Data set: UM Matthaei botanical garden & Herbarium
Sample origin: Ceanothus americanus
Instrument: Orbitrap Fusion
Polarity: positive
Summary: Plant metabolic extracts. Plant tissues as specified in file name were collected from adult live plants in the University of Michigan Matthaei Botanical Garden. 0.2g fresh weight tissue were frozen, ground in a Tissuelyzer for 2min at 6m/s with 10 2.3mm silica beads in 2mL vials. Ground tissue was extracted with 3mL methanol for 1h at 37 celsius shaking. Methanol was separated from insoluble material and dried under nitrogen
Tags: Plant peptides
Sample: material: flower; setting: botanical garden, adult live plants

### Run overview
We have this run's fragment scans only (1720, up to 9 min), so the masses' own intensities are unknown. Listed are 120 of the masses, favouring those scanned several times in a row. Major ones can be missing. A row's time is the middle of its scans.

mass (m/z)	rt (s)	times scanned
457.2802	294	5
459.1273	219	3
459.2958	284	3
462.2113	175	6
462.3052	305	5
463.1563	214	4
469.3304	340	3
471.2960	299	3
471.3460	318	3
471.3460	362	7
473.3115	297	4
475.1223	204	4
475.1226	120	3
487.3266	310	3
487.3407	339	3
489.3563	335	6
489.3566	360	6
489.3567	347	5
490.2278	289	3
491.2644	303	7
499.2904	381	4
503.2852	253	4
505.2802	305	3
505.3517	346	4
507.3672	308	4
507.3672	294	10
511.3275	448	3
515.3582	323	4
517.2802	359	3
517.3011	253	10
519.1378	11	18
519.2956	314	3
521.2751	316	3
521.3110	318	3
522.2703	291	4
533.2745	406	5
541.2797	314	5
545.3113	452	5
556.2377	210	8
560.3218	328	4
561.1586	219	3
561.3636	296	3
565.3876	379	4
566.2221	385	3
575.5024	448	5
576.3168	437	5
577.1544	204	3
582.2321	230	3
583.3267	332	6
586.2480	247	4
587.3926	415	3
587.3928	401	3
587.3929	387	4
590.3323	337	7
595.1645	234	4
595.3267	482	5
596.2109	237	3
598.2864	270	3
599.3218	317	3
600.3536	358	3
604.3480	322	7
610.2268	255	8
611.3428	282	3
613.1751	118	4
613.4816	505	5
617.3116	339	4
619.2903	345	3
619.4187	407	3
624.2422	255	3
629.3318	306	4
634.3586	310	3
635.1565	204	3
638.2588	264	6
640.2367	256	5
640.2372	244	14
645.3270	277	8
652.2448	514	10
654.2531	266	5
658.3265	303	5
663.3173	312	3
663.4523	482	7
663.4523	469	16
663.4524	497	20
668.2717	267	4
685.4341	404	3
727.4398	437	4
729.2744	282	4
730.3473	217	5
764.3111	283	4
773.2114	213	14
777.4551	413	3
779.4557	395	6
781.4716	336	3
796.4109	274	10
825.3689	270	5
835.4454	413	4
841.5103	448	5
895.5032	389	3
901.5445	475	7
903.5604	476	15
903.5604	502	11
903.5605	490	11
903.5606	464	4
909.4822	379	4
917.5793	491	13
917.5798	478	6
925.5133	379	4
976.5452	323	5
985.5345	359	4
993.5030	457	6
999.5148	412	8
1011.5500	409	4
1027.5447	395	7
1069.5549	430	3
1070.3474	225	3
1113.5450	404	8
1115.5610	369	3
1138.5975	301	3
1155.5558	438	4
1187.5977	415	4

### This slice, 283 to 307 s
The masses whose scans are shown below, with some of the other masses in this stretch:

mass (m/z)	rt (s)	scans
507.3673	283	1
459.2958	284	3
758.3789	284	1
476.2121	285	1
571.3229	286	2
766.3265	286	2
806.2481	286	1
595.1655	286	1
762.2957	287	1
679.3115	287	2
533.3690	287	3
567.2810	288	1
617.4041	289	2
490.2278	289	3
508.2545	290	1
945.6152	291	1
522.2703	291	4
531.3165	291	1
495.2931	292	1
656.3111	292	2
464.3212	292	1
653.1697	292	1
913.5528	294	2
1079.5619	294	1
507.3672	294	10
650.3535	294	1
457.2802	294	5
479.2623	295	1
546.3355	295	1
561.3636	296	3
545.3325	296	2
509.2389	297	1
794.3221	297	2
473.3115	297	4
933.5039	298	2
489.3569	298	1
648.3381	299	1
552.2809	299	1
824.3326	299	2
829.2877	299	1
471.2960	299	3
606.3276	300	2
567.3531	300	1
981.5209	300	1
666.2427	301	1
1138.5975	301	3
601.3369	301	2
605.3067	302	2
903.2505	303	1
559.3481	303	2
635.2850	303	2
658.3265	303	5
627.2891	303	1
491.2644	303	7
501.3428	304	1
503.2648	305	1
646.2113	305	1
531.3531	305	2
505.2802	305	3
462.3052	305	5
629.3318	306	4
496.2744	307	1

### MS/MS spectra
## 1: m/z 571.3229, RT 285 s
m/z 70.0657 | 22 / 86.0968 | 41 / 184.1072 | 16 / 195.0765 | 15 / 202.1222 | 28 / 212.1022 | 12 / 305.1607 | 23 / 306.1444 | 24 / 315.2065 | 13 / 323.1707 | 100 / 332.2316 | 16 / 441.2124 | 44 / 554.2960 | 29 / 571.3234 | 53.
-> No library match. No confident formula. Losses from the precursor: NH3 to 554.2960. Low-mass fragments fit 86.0968 C5H12N+, 70.0657 C4H8N+.

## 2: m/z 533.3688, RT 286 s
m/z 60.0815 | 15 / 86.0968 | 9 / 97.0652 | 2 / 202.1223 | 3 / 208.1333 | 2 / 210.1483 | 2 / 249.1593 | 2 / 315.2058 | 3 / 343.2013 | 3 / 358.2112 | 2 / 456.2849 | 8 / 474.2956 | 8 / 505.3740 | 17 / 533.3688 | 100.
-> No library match. Formula candidates: C29H49N4O5+, score 0.09. Losses from the precursor: CO to 505.3740, C3H9N to 474.2956. Low-mass fragments fit 97.0652 C6H9O+, 86.0968 C5H12N+, 60.0815 C3H10N+.

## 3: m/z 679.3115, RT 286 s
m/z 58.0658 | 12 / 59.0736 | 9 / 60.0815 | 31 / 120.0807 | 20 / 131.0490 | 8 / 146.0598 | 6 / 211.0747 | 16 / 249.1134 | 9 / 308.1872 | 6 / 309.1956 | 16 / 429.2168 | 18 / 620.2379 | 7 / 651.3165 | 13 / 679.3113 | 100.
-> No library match. No confident formula. Losses from the precursor: CO to 651.3165, C3H9N to 620.2379. Low-mass fragments fit 120.0807 C8H10N+, 60.0815 C3H10N+, 58.0658 C3H8N+.

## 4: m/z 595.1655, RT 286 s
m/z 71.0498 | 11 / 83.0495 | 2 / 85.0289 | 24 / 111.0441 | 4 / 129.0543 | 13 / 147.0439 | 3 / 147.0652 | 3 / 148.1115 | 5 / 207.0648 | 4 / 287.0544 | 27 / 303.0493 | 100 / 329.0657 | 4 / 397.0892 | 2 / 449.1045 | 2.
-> C27H30O15, seen as [M+H]+. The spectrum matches Quercetin-3,7-O-alpha-L-dirhamnopyranoside, CC1OC(Oc2cc(O)c3c(=O)c(OC4OC(C)C(O)C(O)C4O)c(-c4ccc(O)c(O)c4)oc3c2)C(O)C(O)C1O (MSI level 2). Isomers are not excluded.
Peaks:
  m/z 71.0498 C4H7O+
  m/z 85.0289 C4H5O2+
  m/z 129.0543 C6H9O3+
  m/z 147.0652 C6H11O4+
  m/z 287.0544 C15H11O6+
  m/z 303.0493 C15H11O7+

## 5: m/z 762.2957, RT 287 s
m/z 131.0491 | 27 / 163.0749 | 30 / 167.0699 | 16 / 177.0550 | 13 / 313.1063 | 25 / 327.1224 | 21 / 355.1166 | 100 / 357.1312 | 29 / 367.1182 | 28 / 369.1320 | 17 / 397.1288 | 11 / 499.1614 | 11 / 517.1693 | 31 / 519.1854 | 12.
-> Tentative composition C37H48NO16+.
Peaks:
  m/z 131.0491 C9H7O+
  m/z 163.0749 C10H11O2+
  m/z 167.0699 C9H11O3+
  m/z 177.0550 C10H9O3+
  m/z 313.1063 C18H17O5+
  m/z 327.1224 C19H19O5+
  m/z 355.1166 C20H19O6+
  m/z 357.1312 C20H21O6+
  m/z 367.1182 C21H19O6+
  m/z 369.1320 C21H21O6+
  m/z 397.1288 C22H21O7+
  m/z 499.1614 C26H27O10+
  m/z 517.1693 C26H29O11+
  m/z 519.1854 C26H31O11+

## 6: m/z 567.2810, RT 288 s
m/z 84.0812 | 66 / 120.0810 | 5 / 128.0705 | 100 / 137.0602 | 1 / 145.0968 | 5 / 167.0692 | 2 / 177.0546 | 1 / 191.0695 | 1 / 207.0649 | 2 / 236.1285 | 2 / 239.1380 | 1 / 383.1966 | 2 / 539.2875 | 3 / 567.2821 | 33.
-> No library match. No confident formula. Low-mass fragments fit 145.0968 C6H13N2O2+, 128.0705 C6H10NO2+, 84.0812 C5H10N+.

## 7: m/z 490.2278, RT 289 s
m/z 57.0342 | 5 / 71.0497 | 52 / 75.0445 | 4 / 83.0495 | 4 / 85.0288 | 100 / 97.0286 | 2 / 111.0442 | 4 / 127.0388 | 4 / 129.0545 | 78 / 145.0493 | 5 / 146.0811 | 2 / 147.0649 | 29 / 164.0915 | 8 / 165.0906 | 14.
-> [M+NH4]+ of C22H32O11; a weak lead is Eugenol rutinoside, C=CCc1ccc(OC2OC(COC3OC(C)C(O)C(O)C3O)C(O)C(O)C2O)c(OC)c1 or something close to it.
Structure candidates for C22H32O11 [M+NH4]+, most likely first:
  Eugenol rutinoside, C=CCc1ccc(OC2OC(COC3OC(C)C(O)C(O)C3O)C(O)C(O)C2O)c(OC)c1 35%
  not listed 65%
Peaks:
  m/z 57.0342 C3H5O+
  m/z 71.0497 C4H7O+
  m/z 75.0445 C3H7O2+
  m/z 83.0495 C5H7O+
  m/z 85.0288 C4H5O2+
  m/z 111.0442 C6H7O2+
  m/z 129.0545 C6H9O3+
  m/z 145.0493 C6H9O4+
  m/z 147.0649 C6H11O4+
  m/z 164.0915 C6H14NO4+
  m/z 165.0906 C10H13O2+

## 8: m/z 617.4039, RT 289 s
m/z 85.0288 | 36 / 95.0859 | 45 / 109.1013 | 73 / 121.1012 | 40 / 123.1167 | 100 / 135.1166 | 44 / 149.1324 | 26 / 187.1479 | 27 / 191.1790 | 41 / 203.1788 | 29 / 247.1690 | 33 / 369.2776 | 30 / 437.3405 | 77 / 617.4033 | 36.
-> Ion C36H57O8+, likely [M+H]+ of C36H56O8; structure open.
Structure candidates for C36H56O8 [M+H]+, most likely first:
  CC(C)=CC1C=C(C2CCC3(C)C2CCC2C4(C)CCC(OC5OC(CO)C(O)C(O)C5O)C(C)(C)C4CCC23C)C(=O)O1 10%
  not listed 90%
Peaks:
  m/z 85.0288 C4H5O2+
  m/z 95.0859 C7H11+
  m/z 109.1013 C8H13+
  m/z 121.1012 C9H13+
  m/z 123.1167 C9H15+
  m/z 135.1166 C10H15+
  m/z 149.1324 C11H17+
  m/z 187.1479 C14H19+
  m/z 191.1790 C14H23+
  m/z 203.1788 C15H23+
  m/z 247.1690 C16H23O2+
  m/z 369.2776 C25H37O2+
  m/z 437.3405 C30H45O2+ (C6H12O6 lost)
  m/z 617.4033 precursor

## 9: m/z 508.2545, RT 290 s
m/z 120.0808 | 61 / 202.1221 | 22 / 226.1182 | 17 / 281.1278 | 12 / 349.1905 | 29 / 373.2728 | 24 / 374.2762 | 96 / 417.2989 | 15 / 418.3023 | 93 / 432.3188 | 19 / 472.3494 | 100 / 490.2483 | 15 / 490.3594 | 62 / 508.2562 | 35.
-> Tentative composition C27H34N5O5+. Much of the strong signal is not assigned to this ion.

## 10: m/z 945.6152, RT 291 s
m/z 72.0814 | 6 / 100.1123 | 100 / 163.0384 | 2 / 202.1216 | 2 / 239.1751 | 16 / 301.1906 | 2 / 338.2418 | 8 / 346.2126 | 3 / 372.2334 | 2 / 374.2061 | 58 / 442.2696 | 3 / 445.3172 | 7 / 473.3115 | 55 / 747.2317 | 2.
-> Ion C52H81N8O8+, likely [2M+H]+ of C26H40N4O4; structure open. This ion alone may not settle the call.
Peaks:
  m/z 72.0814 C4H10N+
  m/z 100.1123 C6H14N+
  m/z 239.1751 C13H23N2O2+
  m/z 374.2061 C20H28N3O4+

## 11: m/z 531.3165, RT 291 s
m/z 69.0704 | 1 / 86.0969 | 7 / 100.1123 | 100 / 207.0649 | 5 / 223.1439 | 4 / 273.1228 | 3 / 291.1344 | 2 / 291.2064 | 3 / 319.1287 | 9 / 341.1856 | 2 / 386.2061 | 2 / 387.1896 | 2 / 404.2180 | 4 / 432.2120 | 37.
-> Tentative composition C27H47O10+. This ion alone may not settle the call. Much of the strong signal is not assigned to this ion.

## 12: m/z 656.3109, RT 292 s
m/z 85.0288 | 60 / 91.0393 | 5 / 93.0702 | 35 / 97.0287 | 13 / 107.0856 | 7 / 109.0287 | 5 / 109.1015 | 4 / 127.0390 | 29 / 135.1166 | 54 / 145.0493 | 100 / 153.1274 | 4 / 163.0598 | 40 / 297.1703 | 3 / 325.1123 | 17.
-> Ion C28H50NO16+, likely [M+NH4]+ of C28H46O16; structure open. Likely class: Prenol lipids.
Peaks:
  m/z 85.0288 C4H5O2+
  m/z 91.0393 C3H7O3+
  m/z 93.0702 C7H9+
  m/z 97.0287 C5H5O2+
  m/z 107.0856 C8H11+
  m/z 109.0287 C6H5O2+
  m/z 127.0390 C6H7O3+
  m/z 135.1166 C10H15+
  m/z 145.0493 C6H9O4+
  m/z 163.0598 C6H11O5+
  m/z 325.1123 C12H21O10+

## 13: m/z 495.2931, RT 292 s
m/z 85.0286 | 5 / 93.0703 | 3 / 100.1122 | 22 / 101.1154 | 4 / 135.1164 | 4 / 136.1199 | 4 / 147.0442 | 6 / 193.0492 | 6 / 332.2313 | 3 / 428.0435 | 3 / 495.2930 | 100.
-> Appears at about the same time as scan 10, and the two masses fit one molecule, C26H40N4O4, as [2M+H]+ there and [M+Na]+ here. The ion is then C26H40N4NaO4+.
Peaks:
  m/z 85.0286 C4H5O2+
  m/z 93.0703 C7H9+
  m/z 100.1122 C6H14N+
  m/z 135.1164 C10H15+
  m/z 147.0442 C9H7O2+
  m/z 332.2313 C17H31N3NaO2+ (C9H9NO2 lost)
  m/z 495.2930 precursor

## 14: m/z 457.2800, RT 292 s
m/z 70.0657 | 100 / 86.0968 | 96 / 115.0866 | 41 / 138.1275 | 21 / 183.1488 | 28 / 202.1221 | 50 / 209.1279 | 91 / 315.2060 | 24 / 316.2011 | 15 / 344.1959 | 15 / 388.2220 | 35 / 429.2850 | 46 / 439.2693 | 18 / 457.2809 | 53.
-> Ion C25H37N4O4+, likely [M+H]+ of C25H36N4O4; structure open.
Peaks:
  m/z 70.0657 C4H8N+
  m/z 86.0968 C5H12N+
  m/z 115.0866 C5H11N2O+
  m/z 138.1275 C9H16N+
  m/z 183.1488 C10H19N2O+
  m/z 202.1221 C13H16NO+
  m/z 209.1279 C11H17N2O2+
  m/z 315.2060 C19H27N2O2+ (C6H10N2O2 lost)
  m/z 316.2011 C18H26N3O2+ (C7H11NO2 lost)
  m/z 344.1959 C19H26N3O3+ (C6H11NO lost)
  m/z 388.2220 C21H30N3O4+ (C4H7N lost)
  m/z 429.2850 C24H37N4O3+ (CO lost)
  m/z 439.2693 C25H35N4O3+ (H2O lost)
  m/z 457.2809 precursor

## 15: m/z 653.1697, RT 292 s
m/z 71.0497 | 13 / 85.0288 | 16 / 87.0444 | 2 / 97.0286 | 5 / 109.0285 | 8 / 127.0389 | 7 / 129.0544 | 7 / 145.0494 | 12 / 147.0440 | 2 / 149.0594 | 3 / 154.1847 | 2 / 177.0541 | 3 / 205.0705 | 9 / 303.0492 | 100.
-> [M+H]+ of C29H32O17; a weak lead is CC(=O)OCC1OC(Oc2c(-c3ccc(O)c(O)c3)oc3cc(OC4OC(C)C(O)C(O)C4O)cc(O)c3c2=O)C(O)C(O)C1O or something close to it.
Peaks:
  m/z 71.0497 C4H7O+
  m/z 85.0288 C4H5O2+
  m/z 97.0286 C5H5O2+
  m/z 109.0285 C6H5O2+
  m/z 127.0389 C6H7O3+
  m/z 129.0544 C6H9O3+
  m/z 145.0494 C6H9O4+
  m/z 205.0705 C8H13O6+
  m/z 303.0492 C15H11O7+

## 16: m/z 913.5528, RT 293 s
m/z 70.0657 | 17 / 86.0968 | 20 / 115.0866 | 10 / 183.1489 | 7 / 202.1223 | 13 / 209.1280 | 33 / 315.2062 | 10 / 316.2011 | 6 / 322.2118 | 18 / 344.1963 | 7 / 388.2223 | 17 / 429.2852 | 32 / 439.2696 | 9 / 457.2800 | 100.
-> Elutes with scan 14, and together they fit one molecule, C25H36N4O4, as [M+H]+ there and [2M+H]+ here. That would make the ion C50H73N8O8+.
Peaks:
  m/z 70.0657 C4H8N+
  m/z 86.0968 C5H12N+
  m/z 115.0866 C5H11N2O+
  m/z 183.1489 C10H19N2O+
  m/z 202.1223 C13H16NO+
  m/z 209.1280 C11H17N2O2+
  m/z 315.2062 C19H27N2O2+
  m/z 316.2011 C18H26N3O2+
  m/z 322.2118 C17H28N3O3+
  m/z 344.1963 C19H26N3O3+

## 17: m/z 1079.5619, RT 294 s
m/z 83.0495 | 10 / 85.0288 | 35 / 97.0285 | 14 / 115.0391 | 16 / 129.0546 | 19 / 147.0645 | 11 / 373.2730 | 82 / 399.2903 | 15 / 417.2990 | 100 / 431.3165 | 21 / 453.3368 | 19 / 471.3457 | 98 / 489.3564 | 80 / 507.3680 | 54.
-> Ion C52H87O23+, likely [M+H]+ of C52H86O23; structure open.
Peaks:
  m/z 83.0495 C5H7O+
  m/z 85.0288 C4H5O2+
  m/z 97.0285 C5H5O2+
  m/z 115.0391 C5H7O3+
  m/z 129.0546 C6H9O3+
  m/z 147.0645 C6H11O4+
  m/z 373.2730 C24H37O3+
  m/z 399.2903 C26H39O3+
  m/z 417.2990 C26H41O4+
  m/z 431.3165 C27H43O4+
  m/z 453.3368 C30H45O3+
  m/z 471.3457 C30H47O4+
  m/z 489.3564 C30H49O5+
  m/z 507.3680 C30H51O6+

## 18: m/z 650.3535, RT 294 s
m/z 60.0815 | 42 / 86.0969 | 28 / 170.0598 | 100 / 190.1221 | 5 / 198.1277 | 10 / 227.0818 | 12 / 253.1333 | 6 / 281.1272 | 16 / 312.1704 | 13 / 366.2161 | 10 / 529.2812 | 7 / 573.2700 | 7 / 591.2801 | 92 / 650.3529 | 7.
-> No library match. No confident formula. Losses from the precursor: C3H9N to 591.2801. Low-mass fragments fit 86.0969 C5H12N+, 60.0815 C3H10N+.

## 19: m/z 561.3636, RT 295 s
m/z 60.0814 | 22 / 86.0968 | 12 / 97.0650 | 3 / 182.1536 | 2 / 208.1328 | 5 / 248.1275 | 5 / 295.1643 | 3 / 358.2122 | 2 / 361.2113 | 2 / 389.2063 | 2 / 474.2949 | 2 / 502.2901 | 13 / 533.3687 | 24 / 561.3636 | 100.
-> Tentative composition C30H49N4O6+.
Peaks:
  m/z 60.0814 C3H10N+
  m/z 86.0968 C5H12N+
  m/z 97.0650 C6H9O+
  m/z 182.1536 C11H20NO+
  m/z 208.1328 C12H18NO2+
  m/z 248.1275 C14H18NO3+
  m/z 295.1643 C15H23N2O4+
  m/z 358.2122 C20H28N3O3+
  m/z 361.2113 C20H29N2O4+
  m/z 389.2063 C21H29N2O5+ (C9H20N2O lost)
  m/z 474.2949 C26H40N3O5+ (C4H9NO lost)
  m/z 502.2901 C27H40N3O6+ (C3H9N lost)
  m/z 533.3687 C29H49N4O5+ (CO lost)
  m/z 561.3636 precursor

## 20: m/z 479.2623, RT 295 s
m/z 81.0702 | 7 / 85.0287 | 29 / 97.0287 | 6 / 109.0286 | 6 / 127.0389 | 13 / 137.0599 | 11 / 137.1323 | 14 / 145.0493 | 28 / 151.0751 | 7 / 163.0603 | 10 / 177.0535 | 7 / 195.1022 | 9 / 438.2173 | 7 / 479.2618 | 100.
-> Appears at about the same time as scan 14, and the two masses fit one molecule, C25H36N4O4, as [M+H]+ there and [M+Na]+ here. From this scan alone: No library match. No confident formula. Low-mass fragments fit 137.1323 C10H17+, 127.0389 C6H7O3+, 109.0286 C6H5O2+, 97.0287 C5H5O2+, 85.0287 C4H5O2+, 81.0702 C6H9+.

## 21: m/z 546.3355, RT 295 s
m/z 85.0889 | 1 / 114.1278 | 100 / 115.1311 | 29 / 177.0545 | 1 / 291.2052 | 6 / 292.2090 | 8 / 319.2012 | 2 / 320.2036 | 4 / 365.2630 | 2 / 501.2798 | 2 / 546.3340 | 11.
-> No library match. Formula candidates: C30H48N3O4S+, score 0.17. Low-mass fragments fit 114.1278 C7H16N+.

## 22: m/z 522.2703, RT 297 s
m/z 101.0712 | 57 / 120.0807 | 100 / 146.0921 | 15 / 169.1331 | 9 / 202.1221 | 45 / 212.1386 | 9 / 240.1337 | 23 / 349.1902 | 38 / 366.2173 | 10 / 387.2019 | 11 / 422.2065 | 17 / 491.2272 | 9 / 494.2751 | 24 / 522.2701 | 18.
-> Ion C28H36N5O5+, likely [M+H]+ of C28H35N5O5; structure open.
Peaks:
  m/z 101.0712 C4H9N2O+
  m/z 120.0807 C8H10N+
  m/z 146.0921 C5H12N3O2+
  m/z 169.1331 C9H17N2O+
  m/z 202.1221 C13H16NO+
  m/z 212.1386 C10H18N3O2+
  m/z 240.1337 C11H18N3O3+
  m/z 349.1902 C22H25N2O2+ (C6H11N3O3 lost)
  m/z 366.2173 C22H28N3O2+ (C6H8N2O3 lost)
  m/z 387.2019 C20H27N4O4+ (C8H9NO lost)
  m/z 422.2065 C24H28N3O4+ (C4H8N2O lost)
  m/z 491.2272 C27H31N4O5+ (CH5N lost)
  m/z 494.2751 C27H36N5O4+ (CO lost)
  m/z 522.2701 precursor

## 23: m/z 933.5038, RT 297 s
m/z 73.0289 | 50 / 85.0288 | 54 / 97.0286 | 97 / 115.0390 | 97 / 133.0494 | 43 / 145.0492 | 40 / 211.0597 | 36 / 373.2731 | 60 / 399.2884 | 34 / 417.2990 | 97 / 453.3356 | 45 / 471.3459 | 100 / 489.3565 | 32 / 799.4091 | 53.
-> Ion C46H77O19+, likely [M+H]+ of C46H76O19; structure open.
Peaks:
  m/z 73.0289 C3H5O2+
  m/z 85.0288 C4H5O2+
  m/z 97.0286 C5H5O2+
  m/z 115.0390 C5H7O3+
  m/z 133.0494 C5H9O4+
  m/z 145.0492 C6H9O4+
  m/z 211.0597 C10H11O5+
  m/z 373.2731 C24H37O3+
  m/z 399.2884 C26H39O3+
  m/z 417.2990 C26H41O4+
  m/z 453.3356 C30H45O3+
  m/z 471.3459 C30H47O4+
  m/z 489.3565 C30H49O5+
  m/z 799.4091 C40H63O16+ (C6H14O3 lost)

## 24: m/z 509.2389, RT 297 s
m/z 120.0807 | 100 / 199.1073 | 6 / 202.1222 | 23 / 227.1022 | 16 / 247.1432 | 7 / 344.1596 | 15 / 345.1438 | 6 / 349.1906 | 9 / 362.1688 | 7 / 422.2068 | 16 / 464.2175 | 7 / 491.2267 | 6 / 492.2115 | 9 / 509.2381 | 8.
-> The ion is C27H33N4O6+.
Peaks:
  m/z 120.0807 C8H10N+
  m/z 199.1073 C9H15N2O3+
  m/z 202.1222 C13H16NO+
  m/z 227.1022 C10H15N2O4+
  m/z 247.1432 C14H19N2O2+
  m/z 344.1596 C18H22N3O4+ (C9H11NO2 lost)
  m/z 345.1438 C18H21N2O5+ (C9H12N2O lost)
  m/z 349.1906 C22H25N2O2+ (C5H8N2O4 lost)
  m/z 422.2068 C24H28N3O4+ (C3H5NO2 lost)
  m/z 464.2175 C26H30N3O5+ (CH3NO lost)
  m/z 491.2267 C27H31N4O5+ (H2O lost)
  m/z 492.2115 C27H30N3O6+ (NH3 lost)
  m/z 509.2381 precursor

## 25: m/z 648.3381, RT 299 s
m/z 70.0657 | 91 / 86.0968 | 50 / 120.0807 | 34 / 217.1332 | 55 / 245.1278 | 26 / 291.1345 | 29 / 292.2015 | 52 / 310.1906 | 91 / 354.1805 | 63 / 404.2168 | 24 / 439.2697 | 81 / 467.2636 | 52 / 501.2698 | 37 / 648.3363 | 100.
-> Tentative composition C35H46N5O7+.
Peaks:
  m/z 70.0657 C4H8N+
  m/z 86.0968 C5H12N+
  m/z 120.0807 C8H10N+
  m/z 217.1332 C13H17N2O+
  m/z 245.1278 C14H17N2O2+
  m/z 291.1345 C15H19N2O4+
  m/z 292.2015 C16H26N3O2+
  m/z 310.1906 C19H24N3O+
  m/z 354.1805 C20H24N3O3+
  m/z 404.2168 C21H30N3O5+
  m/z 467.2636 C26H35N4O4+ (C9H11NO3 lost)
  m/z 501.2698 C26H37N4O6+ (C9H9NO lost)
  m/z 648.3363 precursor

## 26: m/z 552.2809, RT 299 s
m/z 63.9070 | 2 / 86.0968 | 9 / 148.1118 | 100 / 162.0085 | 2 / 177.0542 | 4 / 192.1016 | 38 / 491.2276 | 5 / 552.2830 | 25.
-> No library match. Formula candidates: C28H42NO10+, score 0.86. Under C28H42NO10+: fragment formulas: 491.2276 C26H35O9+, 192.1016 C11H14NO2+.

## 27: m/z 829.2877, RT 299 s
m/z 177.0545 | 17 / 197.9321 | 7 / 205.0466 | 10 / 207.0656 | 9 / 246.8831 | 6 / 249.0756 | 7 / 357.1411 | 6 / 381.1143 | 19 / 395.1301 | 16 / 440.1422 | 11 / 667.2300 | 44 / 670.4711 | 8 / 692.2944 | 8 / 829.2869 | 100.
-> Ion C39H50NaO18+, likely [M+Na]+ of C39H50O18; structure open.
Structure candidates for C39H50O18 [M+Na]+, most likely first:
  COc1cc(C2OCC3C(c4cc(OC)c(OC(CO)C(O)c5cc(OC)c(OC6OC(CO)C(O)C(O)C6O)c(OC)c5)c(OC)c4)OCC23)cc(OC)c1O 29%
  COc1cc(C(O)C(CO)Oc2c(OC)cc(C3OCC4C(c5cc(OC)c(OC6OC(CO)C(O)C(O)C6O)c(OC)c5)OCC34)cc2OC)cc(OC)c1O 7%
  COc1cc(C2OCC3C(c4cc(OC)c(OC(CO)C(O)c5ccc(OC)c(OC6OC(CO)C(O)C(O)C6O)c5OC)c(OC)c4)OCC23)cc(OC)c1O (in silico) 3%
  not listed 61%
Peaks:
  m/z 177.0545 C10H9O3+
  m/z 205.0466 C9H10NaO4+
  m/z 207.0656 C11H11O4+
  m/z 249.0756 C13H13O5+
  m/z 381.1143 C16H22NaO9+
  m/z 395.1301 C17H24NaO9+
  m/z 829.2869 precursor

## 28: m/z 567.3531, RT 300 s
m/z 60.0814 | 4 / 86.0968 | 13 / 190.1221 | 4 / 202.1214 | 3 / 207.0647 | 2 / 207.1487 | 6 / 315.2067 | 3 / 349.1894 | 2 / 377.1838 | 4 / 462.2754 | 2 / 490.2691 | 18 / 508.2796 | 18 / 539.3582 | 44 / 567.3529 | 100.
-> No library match. No confident formula. Losses from the precursor: CO to 539.3582, C3H9N to 508.2796. Low-mass fragments fit 86.0968 C5H12N+, 60.0814 C3H10N+.

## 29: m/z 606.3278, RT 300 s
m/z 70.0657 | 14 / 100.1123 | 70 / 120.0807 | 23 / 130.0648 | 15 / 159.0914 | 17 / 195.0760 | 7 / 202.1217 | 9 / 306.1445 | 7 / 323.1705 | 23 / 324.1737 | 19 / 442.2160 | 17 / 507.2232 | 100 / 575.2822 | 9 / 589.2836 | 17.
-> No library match. No confident formula. Low-mass fragments fit 159.0914 C10H11N2+, 130.0648 C9H8N+, 120.0807 C8H10N+, 100.1123 C6H14N+, 70.0657 C4H8N+.

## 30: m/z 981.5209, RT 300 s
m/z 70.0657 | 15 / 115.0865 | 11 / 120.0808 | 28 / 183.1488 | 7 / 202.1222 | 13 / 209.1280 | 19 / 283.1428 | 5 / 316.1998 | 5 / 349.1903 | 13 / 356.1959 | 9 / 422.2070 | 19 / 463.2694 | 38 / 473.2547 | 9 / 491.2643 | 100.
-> Possibly a dimer of the ion at 491.2643. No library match. No confident formula. Low-mass fragments fit 120.0808 C8H10N+, 115.0865 C5H11N2O+, 70.0657 C4H8N+.

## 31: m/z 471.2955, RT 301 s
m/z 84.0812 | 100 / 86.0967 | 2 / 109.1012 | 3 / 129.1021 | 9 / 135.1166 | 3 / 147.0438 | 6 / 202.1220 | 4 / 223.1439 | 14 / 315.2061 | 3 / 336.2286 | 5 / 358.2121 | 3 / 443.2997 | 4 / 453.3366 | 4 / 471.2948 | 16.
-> [M+H]+ of C26H38N4O4; a weak lead is Ceanothine C, CC(C)CC1NC(=O)C(NC(=O)C2CCCN2C)C(C(C)C)Oc2ccc(cc2)C=CNC1=O or something close to it.
Structure candidates for C26H38N4O4 [M+H]+, most likely first:
  Ceanothine C, CC(C)CC1NC(=O)C(NC(=O)C2CCCN2C)C(C(C)C)Oc2ccc(cc2)C=CNC1=O 41%
  CCC(C)C1NC(=O)C(NC(=O)C2CCCN2C)C(C(C)C)Oc2ccc(cc2)C=CNC1=O (in silico) 7%
  CCCCC1NC(=O)C(NC(=O)C2CCCN2C)C(C(C)C)Oc2ccc(cc2)C=CNC1=O 6%
  CCC1(C)Oc2ccc(cc2)C=CNC(=O)C(CC(C)C)NC(=O)C1NC(=O)C1CCCN1C 5%
  not listed 41%
Peaks:
  m/z 84.0812 C5H10N+
  m/z 129.1021 C6H13N2O+
  m/z 147.0438 C9H7O2+
  m/z 202.1220 C13H16NO+
  m/z 223.1439 C12H19N2O2+
  m/z 336.2286 C18H30N3O3+ (C8H9NO lost)
  m/z 443.2997 C25H39N4O3+ (CO lost)
  m/z 471.2948 precursor

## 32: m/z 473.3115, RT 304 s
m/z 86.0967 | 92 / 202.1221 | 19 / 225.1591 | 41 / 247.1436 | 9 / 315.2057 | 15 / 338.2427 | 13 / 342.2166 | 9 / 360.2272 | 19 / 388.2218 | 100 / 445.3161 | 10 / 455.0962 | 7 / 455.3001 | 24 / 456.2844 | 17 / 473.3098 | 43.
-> Ion C26H41N4O4+, likely [M+H]+ of C26H40N4O4; structure open.
Peaks:
  m/z 86.0967 C5H12N+
  m/z 202.1221 C13H16NO+
  m/z 225.1591 C12H21N2O2+
  m/z 247.1436 C14H19N2O2+
  m/z 315.2057 C19H27N2O2+ (C7H14N2O2 lost)
  m/z 338.2427 C18H32N3O3+ (C8H9NO lost)
  m/z 342.2166 C20H28N3O2+ (C6H13NO2 lost)
  m/z 360.2272 C20H30N3O3+ (C6H11NO lost)
  m/z 388.2218 C21H30N3O4+ (C5H11N lost)
  m/z 445.3161 C25H41N4O3+ (CO lost)
  m/z 455.3001 C26H39N4O3+ (H2O lost)
  m/z 456.2844 C26H38N3O4+ (NH3 lost)
  m/z 473.3098 precursor

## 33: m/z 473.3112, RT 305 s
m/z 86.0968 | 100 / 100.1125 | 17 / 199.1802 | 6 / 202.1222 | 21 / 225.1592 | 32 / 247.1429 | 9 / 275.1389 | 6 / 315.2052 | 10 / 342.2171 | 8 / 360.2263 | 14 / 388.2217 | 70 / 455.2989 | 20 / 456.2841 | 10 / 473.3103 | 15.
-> Ion C26H41N4O4+, likely [M+H]+ of C26H40N4O4; structure open.
Peaks:
  m/z 86.0968 C5H12N+
  m/z 100.1125 C6H14N+
  m/z 199.1802 C11H23N2O+
  m/z 202.1222 C13H16NO+
  m/z 225.1592 C12H21N2O2+
  m/z 247.1429 C14H19N2O2+
  m/z 275.1389 C15H19N2O3+ (C11H22N2O lost)
  m/z 315.2052 C19H27N2O2+ (C7H14N2O2 lost)
  m/z 342.2171 C20H28N3O2+ (C6H13NO2 lost)
  m/z 360.2263 C20H30N3O3+ (C6H11NO lost)
  m/z 388.2217 C21H30N3O4+ (C5H11N lost)
  m/z 456.2841 C26H38N3O4+ (NH3 lost)
  m/z 473.3103 precursor

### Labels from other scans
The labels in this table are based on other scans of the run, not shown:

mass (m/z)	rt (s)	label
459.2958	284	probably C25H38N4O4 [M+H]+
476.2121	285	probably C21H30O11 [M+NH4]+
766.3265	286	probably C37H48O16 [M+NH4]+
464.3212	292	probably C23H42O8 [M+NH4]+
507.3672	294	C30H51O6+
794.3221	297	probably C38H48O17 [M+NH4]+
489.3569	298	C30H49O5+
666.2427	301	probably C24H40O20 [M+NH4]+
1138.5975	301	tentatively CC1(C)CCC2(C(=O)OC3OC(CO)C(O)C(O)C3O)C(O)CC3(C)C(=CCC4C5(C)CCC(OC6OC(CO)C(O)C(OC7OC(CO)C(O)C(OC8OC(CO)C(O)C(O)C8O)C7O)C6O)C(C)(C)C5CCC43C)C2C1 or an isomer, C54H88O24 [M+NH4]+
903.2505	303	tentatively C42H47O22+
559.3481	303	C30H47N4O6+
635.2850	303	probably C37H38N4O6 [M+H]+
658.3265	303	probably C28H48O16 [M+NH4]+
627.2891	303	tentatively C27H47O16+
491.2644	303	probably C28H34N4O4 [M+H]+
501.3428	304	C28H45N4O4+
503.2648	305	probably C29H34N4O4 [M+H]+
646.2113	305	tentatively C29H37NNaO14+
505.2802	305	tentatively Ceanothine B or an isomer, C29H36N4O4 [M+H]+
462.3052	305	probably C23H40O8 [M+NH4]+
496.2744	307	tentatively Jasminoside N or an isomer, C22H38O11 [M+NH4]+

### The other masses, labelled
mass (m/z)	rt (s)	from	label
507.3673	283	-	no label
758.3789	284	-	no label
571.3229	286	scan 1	no label
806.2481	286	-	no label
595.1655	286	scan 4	putatively Quercetin-3,7-O-alpha-L-dirhamnopyranoside or an isomer, C27H30O15 [M+H]+
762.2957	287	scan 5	tentatively C37H48NO16+
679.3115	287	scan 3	no label
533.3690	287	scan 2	no label
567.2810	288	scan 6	no label
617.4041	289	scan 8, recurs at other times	probably C36H56O8 [M+H]+ (perhaps background, or a peak's tail)
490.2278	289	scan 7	tentatively Eugenol rutinoside or an isomer, C22H32O11 [M+NH4]+
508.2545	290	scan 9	tentatively C27H34N5O5+ (the spectrum may be mixed)
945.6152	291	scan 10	probably C26H40N4O4 [2M+H]+
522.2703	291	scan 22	probably C28H35N5O5 [M+H]+
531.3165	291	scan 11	tentatively C27H47O10+ (the spectrum may be mixed)
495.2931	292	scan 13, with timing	probably [M+Na]+ of the molecule that gives 945.6152 (C26H40N4O4)
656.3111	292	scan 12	probably C28H46O16 [M+NH4]+
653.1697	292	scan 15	tentatively CC(=O)OCC1OC(Oc2c(-c3ccc(O)c(O)c3)oc3cc(OC4OC(C)C(O)C(O)C4O)cc(O)c3c2=O)C(O)C(O)C1O or an isomer, C29H32O17 [M+H]+
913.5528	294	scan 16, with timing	probably [2M+H]+ of the molecule that gives 457.2802 (C25H36N4O4)
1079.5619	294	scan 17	probably C52H86O23 [M+H]+
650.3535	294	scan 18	no label
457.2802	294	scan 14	probably C25H36N4O4 [M+H]+
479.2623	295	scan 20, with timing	probably [M+Na]+ of the molecule that gives 457.2802 (C25H36N4O4)
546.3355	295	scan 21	no label
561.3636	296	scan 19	tentatively C30H49N4O6+
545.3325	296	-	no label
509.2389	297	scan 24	C27H33N4O6+
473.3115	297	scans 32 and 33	probably C26H40N4O4 [M+H]+
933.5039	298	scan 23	probably C46H76O19 [M+H]+
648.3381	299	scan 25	tentatively C35H46N5O7+
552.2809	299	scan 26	no label
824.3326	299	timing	probably [M+NH4]+ of the molecule that gives 829.2877 (C39H50O18)
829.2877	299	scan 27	probably C39H50O18 [M+Na]+
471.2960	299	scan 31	tentatively Ceanothine C or an isomer, C26H38N4O4 [M+H]+
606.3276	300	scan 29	no label
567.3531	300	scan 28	no label
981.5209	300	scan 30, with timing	probably [2M+H]+ of the molecule that gives 491.2644 (C28H34N4O4)
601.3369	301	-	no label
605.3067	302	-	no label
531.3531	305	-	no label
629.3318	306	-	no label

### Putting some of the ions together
- At 291 s, 2 masses probably come from one molecule, C26H40N4O4: 945.6152 [2M+H]+ and 495.2931 [M+Na]+.
- At 294 s, 3 masses probably come from one molecule, C25H36N4O4: 457.2802 [M+H]+, 479.2623 [M+Na]+ and 913.5528 [2M+H]+.
- At 299 s, 2 masses probably come from one molecule, C39H50O18: 829.2877 [M+Na]+ and 824.3326 [M+NH4]+.
- At 303 s, 2 masses probably come from one molecule, C28H34N4O4: 491.2644 [M+H]+ and 981.5209 [2M+H]+.